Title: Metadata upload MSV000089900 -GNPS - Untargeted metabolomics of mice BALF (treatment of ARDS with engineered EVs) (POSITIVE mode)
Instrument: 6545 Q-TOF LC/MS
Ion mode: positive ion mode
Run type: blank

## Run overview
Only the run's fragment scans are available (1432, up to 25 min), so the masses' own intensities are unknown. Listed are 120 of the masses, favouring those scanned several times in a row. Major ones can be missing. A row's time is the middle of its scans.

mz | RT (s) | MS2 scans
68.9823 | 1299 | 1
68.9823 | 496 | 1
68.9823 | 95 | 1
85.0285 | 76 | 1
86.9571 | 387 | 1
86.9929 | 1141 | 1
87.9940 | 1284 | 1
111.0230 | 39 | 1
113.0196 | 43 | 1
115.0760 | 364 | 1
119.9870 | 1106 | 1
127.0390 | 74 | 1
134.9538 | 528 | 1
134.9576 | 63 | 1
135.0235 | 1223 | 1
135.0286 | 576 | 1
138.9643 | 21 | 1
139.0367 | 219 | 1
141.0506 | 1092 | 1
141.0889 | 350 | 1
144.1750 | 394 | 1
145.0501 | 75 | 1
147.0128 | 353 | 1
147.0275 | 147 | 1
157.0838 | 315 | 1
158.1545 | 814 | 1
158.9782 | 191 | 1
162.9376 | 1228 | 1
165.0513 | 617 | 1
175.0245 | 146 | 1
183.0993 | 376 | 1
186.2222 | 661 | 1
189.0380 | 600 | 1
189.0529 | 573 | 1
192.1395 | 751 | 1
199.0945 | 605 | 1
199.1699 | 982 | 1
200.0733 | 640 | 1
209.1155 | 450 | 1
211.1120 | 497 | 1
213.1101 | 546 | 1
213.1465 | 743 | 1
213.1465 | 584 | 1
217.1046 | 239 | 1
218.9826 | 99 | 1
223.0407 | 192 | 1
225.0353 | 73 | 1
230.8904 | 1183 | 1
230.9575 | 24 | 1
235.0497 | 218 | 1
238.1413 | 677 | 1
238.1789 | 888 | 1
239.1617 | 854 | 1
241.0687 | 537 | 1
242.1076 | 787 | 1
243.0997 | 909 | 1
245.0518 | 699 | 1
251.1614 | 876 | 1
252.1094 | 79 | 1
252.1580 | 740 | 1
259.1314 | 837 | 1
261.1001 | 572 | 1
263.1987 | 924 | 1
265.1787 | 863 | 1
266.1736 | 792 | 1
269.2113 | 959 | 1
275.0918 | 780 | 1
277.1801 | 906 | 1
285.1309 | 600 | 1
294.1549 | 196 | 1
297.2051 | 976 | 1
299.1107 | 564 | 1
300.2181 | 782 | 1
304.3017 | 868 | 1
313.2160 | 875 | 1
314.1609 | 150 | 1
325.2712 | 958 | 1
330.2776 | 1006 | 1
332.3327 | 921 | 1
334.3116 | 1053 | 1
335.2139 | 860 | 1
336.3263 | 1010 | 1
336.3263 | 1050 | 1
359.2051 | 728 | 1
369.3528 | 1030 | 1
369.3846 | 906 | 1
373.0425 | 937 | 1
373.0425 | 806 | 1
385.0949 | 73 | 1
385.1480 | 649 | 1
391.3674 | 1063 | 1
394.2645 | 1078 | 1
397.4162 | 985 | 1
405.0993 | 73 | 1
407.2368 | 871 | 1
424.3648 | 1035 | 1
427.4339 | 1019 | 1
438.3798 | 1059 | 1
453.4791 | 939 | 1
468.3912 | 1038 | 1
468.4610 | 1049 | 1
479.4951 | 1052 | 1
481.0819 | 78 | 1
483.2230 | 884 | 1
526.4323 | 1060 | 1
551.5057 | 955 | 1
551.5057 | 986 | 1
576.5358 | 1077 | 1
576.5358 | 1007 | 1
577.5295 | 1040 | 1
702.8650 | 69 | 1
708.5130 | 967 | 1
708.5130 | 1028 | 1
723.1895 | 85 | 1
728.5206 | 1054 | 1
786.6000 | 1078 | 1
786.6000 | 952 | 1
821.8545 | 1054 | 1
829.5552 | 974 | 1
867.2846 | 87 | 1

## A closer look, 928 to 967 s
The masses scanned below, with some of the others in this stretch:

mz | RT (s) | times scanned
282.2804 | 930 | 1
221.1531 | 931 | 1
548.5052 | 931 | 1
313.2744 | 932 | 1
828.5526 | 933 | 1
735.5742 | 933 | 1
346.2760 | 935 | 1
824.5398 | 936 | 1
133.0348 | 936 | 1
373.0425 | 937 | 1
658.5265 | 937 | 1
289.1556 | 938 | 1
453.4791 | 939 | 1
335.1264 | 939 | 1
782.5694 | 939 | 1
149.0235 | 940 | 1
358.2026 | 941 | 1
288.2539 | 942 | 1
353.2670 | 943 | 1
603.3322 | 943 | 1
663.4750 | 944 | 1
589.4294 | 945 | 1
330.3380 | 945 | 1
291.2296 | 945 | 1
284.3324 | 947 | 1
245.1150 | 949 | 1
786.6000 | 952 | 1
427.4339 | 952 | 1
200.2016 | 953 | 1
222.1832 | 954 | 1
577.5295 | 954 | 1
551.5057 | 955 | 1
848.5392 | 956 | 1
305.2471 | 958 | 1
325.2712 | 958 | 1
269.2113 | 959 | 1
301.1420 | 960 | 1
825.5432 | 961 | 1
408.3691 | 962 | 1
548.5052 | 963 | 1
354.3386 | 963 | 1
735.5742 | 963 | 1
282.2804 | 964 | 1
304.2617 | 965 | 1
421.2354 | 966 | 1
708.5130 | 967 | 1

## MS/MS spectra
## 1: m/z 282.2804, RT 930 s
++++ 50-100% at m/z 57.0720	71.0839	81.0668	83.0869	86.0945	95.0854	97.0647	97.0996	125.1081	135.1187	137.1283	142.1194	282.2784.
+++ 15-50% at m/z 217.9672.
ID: Composition C18H36NO+; not identified further.

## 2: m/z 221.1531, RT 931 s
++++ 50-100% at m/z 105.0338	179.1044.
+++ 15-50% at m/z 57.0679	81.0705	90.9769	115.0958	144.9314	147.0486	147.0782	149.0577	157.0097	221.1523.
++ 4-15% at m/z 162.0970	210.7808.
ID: Composition C12H22NaO2+; not identified further. This ion alone may not settle the call.

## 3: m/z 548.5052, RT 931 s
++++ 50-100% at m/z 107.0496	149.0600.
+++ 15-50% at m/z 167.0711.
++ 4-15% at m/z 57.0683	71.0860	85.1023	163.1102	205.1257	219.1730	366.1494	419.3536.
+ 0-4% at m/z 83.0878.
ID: [M+NH4]+ of C35H62O3; probably Irganox 1076, CCCCCCCCCCCCCCCCCCOC(=O)CCc1cc(C(C)(C)C)c(O)c(C(C)(C)C)c1 or a near isomer. Class: Fatty Acyls.
Peak formulas, by exact mass: 57.0683 C4H9+; 71.0860 C5H11+; 85.1023 C6H13+; 107.0496 C7H7O+; 149.0600 C9H9O2+; 167.0711 C9H11O3+; 219.1730 C15H23O+; 419.3536 C27H47O3+

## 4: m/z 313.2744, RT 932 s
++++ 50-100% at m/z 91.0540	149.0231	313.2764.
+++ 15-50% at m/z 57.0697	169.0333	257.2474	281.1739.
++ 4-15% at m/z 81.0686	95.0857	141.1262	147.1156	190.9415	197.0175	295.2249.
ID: Ion formula probably C19H37O3+.
Peak formulas, by exact mass: 57.0697 C4H9+; 81.0686 C6H9+; 91.0540 C7H7+; 95.0857 C7H11+; 141.1262 C9H17O+; 147.1156 C11H15+; 257.2474 C16H33O2+ (C3H4O lost); 313.2764 precursor

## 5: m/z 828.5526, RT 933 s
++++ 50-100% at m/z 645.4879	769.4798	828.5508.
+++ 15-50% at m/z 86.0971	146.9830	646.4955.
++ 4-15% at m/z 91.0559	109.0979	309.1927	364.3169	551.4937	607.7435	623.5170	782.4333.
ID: Ion C46H80NNaO8P+, likely [M+Na]+ of C46H80NO8P; structure open.
Peak formulas, by exact mass: 86.0971 C5H12N+; 91.0559 C7H7+; 769.4798 C43H71NaO8P+ (C3H9N lost); 828.5508 precursor

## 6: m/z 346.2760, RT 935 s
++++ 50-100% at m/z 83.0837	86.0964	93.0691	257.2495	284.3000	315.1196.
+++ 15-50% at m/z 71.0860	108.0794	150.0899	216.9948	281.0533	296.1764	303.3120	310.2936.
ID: Ion formula probably C22H36NO2+. A better scan would help confirm this. Some main peaks are unassigned, so the spectrum may be mixed.

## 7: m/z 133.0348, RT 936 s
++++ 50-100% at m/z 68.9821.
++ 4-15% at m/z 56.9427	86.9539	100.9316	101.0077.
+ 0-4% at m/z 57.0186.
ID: Reads as magnesium adduct ion (MgC3H9O4+).

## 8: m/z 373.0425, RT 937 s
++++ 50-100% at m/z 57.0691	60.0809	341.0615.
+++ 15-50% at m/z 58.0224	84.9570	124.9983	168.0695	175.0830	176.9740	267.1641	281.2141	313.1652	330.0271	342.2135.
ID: Formula candidates: C11H15N2NaO9P+ 0.56. If right, neutral C11H15N2O9P, [M+Na]+. Under C11H15N2NaO9P+: fragments: 175.0830 C8H12N2NaO+, 124.9983 C4HN2O3+, 60.0809 C3H10N+, 57.0691 C4H9+.

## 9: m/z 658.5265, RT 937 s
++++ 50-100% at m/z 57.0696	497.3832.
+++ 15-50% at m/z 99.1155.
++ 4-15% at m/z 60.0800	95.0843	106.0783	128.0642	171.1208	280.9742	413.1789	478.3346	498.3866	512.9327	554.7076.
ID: Ion formula probably C37H72NO8+.
Possible structures for C37H68O8 [M+NH4]+ (probability): CCCCC(CC)C(=O)OCC(COC(=O)C(CC)CCCC)(COC(=O)C(CC)CCCC)COC(=O)C(CC)CCCC, p=0.43; something else, p=0.57
Peak formulas, by exact mass: 57.0696 C4H9+; 95.0843 C7H11+; 99.1155 C7H15+; 478.3346 C24H48NO8+; 497.3832 C29H53O6+

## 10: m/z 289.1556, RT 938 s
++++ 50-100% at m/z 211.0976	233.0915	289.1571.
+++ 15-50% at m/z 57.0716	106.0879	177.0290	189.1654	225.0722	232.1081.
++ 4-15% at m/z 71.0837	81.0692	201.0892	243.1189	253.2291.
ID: Composition C12H27NaO4P+; not identified further. This ion alone may not settle the call.

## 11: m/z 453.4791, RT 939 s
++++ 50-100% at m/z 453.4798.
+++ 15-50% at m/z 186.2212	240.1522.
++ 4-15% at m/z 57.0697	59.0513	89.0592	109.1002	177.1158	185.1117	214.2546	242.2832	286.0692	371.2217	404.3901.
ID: Composition C29H61N2O+; not identified further. A better scan would help confirm this.

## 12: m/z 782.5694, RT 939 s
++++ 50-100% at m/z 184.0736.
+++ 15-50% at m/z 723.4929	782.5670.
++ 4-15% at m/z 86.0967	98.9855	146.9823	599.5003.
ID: Ion formula probably C42H82NNaO8P+.
Peak formulas, by exact mass: 86.0967 C5H12N+; 146.9823 C2H5NaO4P+; 723.4929 C39H73NaO8P+ (C3H9N lost); 782.5670 precursor

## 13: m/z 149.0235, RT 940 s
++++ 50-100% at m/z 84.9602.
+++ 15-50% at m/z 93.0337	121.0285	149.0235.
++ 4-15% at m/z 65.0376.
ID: Ion formula probably C8H5O3+.

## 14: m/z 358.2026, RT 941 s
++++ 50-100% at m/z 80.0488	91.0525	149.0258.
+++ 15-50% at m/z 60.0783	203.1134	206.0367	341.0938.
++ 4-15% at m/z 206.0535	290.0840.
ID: Ion formula probably C21H28NO4+. A better scan would help confirm this.

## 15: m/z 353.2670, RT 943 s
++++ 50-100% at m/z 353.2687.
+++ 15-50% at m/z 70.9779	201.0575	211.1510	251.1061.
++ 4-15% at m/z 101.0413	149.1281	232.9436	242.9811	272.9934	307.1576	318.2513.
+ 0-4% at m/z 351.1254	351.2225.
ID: Ion formula probably C19H38NaO4+. This ion alone may not settle the call.

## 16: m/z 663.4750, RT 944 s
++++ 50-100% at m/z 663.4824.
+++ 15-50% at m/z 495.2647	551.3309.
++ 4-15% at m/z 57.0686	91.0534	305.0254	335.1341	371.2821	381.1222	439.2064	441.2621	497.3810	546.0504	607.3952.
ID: Ion formula probably C37H68NaO8+. This ion alone may not settle the call.

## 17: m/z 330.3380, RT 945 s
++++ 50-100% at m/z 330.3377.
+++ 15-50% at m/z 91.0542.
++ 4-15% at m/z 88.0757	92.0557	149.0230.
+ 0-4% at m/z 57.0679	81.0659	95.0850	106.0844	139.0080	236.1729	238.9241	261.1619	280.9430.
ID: Ion formula probably C20H44NO2+. A better scan would help confirm this.

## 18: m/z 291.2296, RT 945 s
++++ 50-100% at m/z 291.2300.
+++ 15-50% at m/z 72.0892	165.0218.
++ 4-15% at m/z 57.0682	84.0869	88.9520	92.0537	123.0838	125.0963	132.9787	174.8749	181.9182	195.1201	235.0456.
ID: Composition C17H32NaO2+; not identified further. This ion alone may not settle the call.

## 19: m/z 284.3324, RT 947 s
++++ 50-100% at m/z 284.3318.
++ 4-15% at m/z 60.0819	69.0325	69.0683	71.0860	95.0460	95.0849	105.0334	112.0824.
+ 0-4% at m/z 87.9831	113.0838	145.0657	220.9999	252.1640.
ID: Ion formula probably C19H42N+.

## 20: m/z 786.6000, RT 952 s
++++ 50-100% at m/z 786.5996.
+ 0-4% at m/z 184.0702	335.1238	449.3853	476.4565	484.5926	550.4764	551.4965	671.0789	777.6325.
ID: Ion formula probably C44H85NO8P+.

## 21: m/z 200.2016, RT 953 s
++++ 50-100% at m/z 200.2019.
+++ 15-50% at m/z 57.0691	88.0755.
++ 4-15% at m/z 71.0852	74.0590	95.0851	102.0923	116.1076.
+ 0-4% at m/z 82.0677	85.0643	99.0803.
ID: [M+H]+ of C12H25NO; probably Dodecanamide, CCCCCCCCCCCC(N)=O or a near isomer. Class: Fatty Acyls.
Peak formulas, by exact mass: 57.0691 C4H9+; 71.0852 C5H11+; 74.0590 C3H8NO+; 85.0643 C5H9O+; 88.0755 C4H10NO+; 95.0851 C7H11+; 99.0803 C6H11O+; 102.0923 C5H12NO+ (C7H14 lost); 116.1076 C6H14NO+ (C6H12 lost); 200.2019 precursor

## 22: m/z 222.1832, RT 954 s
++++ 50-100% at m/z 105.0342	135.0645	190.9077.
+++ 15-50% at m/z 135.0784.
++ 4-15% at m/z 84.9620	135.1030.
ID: Appears at about the same time as scan 21, and the two masses fit one molecule, C12H25NO, as [M+H]+ there and [M+Na]+ here. That would make the ion C12H25NNaO+.

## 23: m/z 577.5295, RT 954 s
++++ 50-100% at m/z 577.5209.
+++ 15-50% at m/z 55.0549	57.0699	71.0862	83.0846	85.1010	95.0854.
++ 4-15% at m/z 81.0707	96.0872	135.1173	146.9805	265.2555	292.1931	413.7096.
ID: Formula candidates: C36H69N2O3+ 0.29.

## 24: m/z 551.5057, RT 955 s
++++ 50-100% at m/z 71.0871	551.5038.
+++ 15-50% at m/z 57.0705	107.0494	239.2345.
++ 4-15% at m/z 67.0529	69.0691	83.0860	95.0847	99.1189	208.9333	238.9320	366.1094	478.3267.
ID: No annotation.

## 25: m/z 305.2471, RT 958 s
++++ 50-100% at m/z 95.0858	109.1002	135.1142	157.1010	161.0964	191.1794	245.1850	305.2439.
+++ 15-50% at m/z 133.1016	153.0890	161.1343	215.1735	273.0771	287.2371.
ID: Neutral losses: H2O to 287.2371.

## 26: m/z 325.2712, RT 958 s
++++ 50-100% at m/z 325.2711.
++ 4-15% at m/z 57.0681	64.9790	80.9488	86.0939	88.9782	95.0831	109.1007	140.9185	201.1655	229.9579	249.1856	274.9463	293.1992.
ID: Unknown.

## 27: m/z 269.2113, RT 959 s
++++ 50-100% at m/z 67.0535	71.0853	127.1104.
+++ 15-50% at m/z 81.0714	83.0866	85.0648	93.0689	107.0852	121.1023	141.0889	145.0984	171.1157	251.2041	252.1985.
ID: Ion formula probably C16H29O3+.
Peak formulas, by exact mass: 67.0535 C5H7+; 71.0853 C5H11+; 81.0714 C6H9+; 83.0866 C6H11+; 85.0648 C5H9O+; 93.0689 C7H9+; 107.0852 C8H11+; 121.1023 C9H13+; 127.1104 C8H15O+; 171.1157 C13H15+; 251.2041 C16H27O2+ (H2O lost)

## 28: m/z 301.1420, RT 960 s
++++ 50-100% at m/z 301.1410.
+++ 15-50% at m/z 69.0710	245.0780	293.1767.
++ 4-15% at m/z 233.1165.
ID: Ion formula probably C16H22NaO4+.
Possible structures for C16H22O4 [M+Na]+ (probability): COc1cc(O)c(CC=C(C)C)c(O)c1C(=O)C(C)C, p=0.26; COc1cc(O)c(C(=O)C(C)C)c(O)c1CC=C(C)C, p=0.10; COc1cc2c(c(O)c1C(=O)C(C)C)CCC(C)(C)O2, p=0.06; something else, p=0.58
Peak formulas, by exact mass: 69.0710 C5H9+; 245.0780 C12H14NaO4+ (C4H8 lost); 301.1410 precursor

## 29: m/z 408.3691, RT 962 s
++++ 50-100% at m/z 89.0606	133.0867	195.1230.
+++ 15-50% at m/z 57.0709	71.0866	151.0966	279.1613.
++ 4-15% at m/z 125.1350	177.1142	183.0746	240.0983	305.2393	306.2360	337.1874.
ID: Ion formula probably C22H50NO5+.
Possible structures for C22H46O5 [M+NH4]+ (probability): 2-[2-[2-(2-tetradecoxyethoxy)ethoxy]ethoxy]ethanol, CCCCCCCCCCCCCCOCCOCCOCCOCCO, p=0.38; something else, p=0.62
Peak formulas, by exact mass: 57.0709 C4H9+; 71.0866 C5H11+; 151.0966 C6H15O4+; 195.1230 C8H19O5+

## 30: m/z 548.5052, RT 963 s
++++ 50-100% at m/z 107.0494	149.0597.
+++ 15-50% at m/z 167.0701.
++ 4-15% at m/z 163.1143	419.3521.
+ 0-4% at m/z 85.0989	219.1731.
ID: [M+NH4]+ of C35H62O3; probably Irganox 1076, CCCCCCCCCCCCCCCCCCOC(=O)CCc1cc(C(C)(C)C)c(O)c(C(C)(C)C)c1 or a near isomer. Class: Fatty Acyls.
Peak formulas, by exact mass: 107.0494 C7H7O+; 149.0597 C9H9O2+; 167.0701 C9H11O3+; 419.3521 C27H47O3+

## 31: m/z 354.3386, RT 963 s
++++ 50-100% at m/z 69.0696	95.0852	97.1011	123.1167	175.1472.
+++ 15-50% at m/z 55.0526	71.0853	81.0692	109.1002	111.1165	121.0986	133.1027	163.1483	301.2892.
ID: Composition C22H44NO2+; not identified further. A better scan would help confirm this.
Peak formulas, by exact mass: 55.0526 C4H7+; 69.0696 C5H9+; 71.0853 C5H11+; 81.0692 C6H9+; 95.0852 C7H11+; 97.1011 C7H13+; 109.1002 C8H13+; 111.1165 C8H15+; 123.1167 C9H15+; 133.1027 C10H13+; 163.1483 C12H19+; 175.1472 C13H19+; 301.2892 C22H37+ (2 H2O + NH3 lost)

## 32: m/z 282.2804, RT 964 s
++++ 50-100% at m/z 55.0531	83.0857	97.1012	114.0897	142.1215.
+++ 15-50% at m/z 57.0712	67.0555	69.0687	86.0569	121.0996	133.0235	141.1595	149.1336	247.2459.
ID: Ion C18H36NO+, likely [M+H]+ of C18H35NO; structure open.

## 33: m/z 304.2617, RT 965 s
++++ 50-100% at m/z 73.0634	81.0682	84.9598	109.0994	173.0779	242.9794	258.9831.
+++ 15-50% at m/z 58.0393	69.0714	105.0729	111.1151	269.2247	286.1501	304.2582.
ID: Appears at about the same time as scan 32, and the two masses fit one molecule, C18H35NO, as [M+H]+ there and [M+Na]+ here. That would make the ion C18H35NNaO+.

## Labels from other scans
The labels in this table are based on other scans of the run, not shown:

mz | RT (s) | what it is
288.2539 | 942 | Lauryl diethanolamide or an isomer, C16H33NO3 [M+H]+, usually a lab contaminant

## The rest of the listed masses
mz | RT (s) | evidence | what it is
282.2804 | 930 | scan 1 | probably C18H36NO+
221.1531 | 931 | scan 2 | probably C12H22NaO2+
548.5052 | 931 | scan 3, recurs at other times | likely Irganox 1076 or an isomer, C35H62O3 [M+NH4]+, usually a lab contaminant (perhaps background, or a peak's tail)
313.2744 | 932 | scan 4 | tentatively C19H37O3+
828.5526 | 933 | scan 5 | probably C46H80NO8P [M+Na]+
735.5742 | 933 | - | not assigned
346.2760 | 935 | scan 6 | tentatively C22H36NO2+ (the spectrum may be mixed)
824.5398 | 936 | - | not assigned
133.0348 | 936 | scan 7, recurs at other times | probably a magnesium adduct ion (perhaps background, or a peak's tail)
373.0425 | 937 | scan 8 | not assigned
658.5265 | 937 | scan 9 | tentatively C37H72NO8+
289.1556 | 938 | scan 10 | probably C12H27NaO4P+
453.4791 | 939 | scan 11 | probably C29H61N2O+
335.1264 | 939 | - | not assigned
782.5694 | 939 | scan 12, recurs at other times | tentatively C42H82NNaO8P+ (perhaps background, or a peak's tail)
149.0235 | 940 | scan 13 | tentatively C8H5O3+
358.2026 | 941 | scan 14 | tentatively C21H28NO4+
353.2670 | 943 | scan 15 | tentatively C19H38NaO4+
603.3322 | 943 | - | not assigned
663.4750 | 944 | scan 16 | tentatively C37H68NaO8+
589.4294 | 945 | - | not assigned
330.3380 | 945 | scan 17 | tentatively C20H44NO2+
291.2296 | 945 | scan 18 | probably C17H32NaO2+
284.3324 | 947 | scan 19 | tentatively C19H42N+
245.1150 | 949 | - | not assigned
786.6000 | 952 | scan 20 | tentatively C44H85NO8P+
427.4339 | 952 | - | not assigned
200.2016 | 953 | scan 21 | likely Dodecanamide or an isomer, C12H25NO [M+H]+, usually a lab contaminant
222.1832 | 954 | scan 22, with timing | probably [M+Na]+ of the molecule that gives 200.2016 (likely Dodecanamide or an isomer), usually a lab contaminant
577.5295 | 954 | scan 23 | not assigned
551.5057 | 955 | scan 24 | not assigned
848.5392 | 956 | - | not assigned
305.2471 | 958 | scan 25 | not assigned
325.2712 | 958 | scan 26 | not assigned
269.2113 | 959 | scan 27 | tentatively C16H29O3+
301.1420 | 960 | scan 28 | tentatively C16H22NaO4+
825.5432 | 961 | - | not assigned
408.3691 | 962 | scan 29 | tentatively C22H50NO5+
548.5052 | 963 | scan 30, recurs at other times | likely Irganox 1076 or an isomer, C35H62O3 [M+NH4]+, usually a lab contaminant (perhaps background, or a peak's tail)
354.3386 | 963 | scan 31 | probably C22H44NO2+
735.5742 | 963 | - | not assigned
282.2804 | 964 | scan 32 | probably C18H35NO [M+H]+
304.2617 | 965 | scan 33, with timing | probably [M+Na]+ of the molecule that gives 282.2804 (C18H35NO)
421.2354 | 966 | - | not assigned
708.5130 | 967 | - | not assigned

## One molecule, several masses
- At 953 s, 2 masses probably come from one molecule, likely Dodecanamide or an isomer (C12H25NO), usually a lab contaminant: 200.2016 [M+H]+ and 222.1832 [M+Na]+.
- At 964 s, 2 masses probably come from one molecule, C18H35NO: 282.2804 [M+H]+ and 304.2617 [M+Na]+.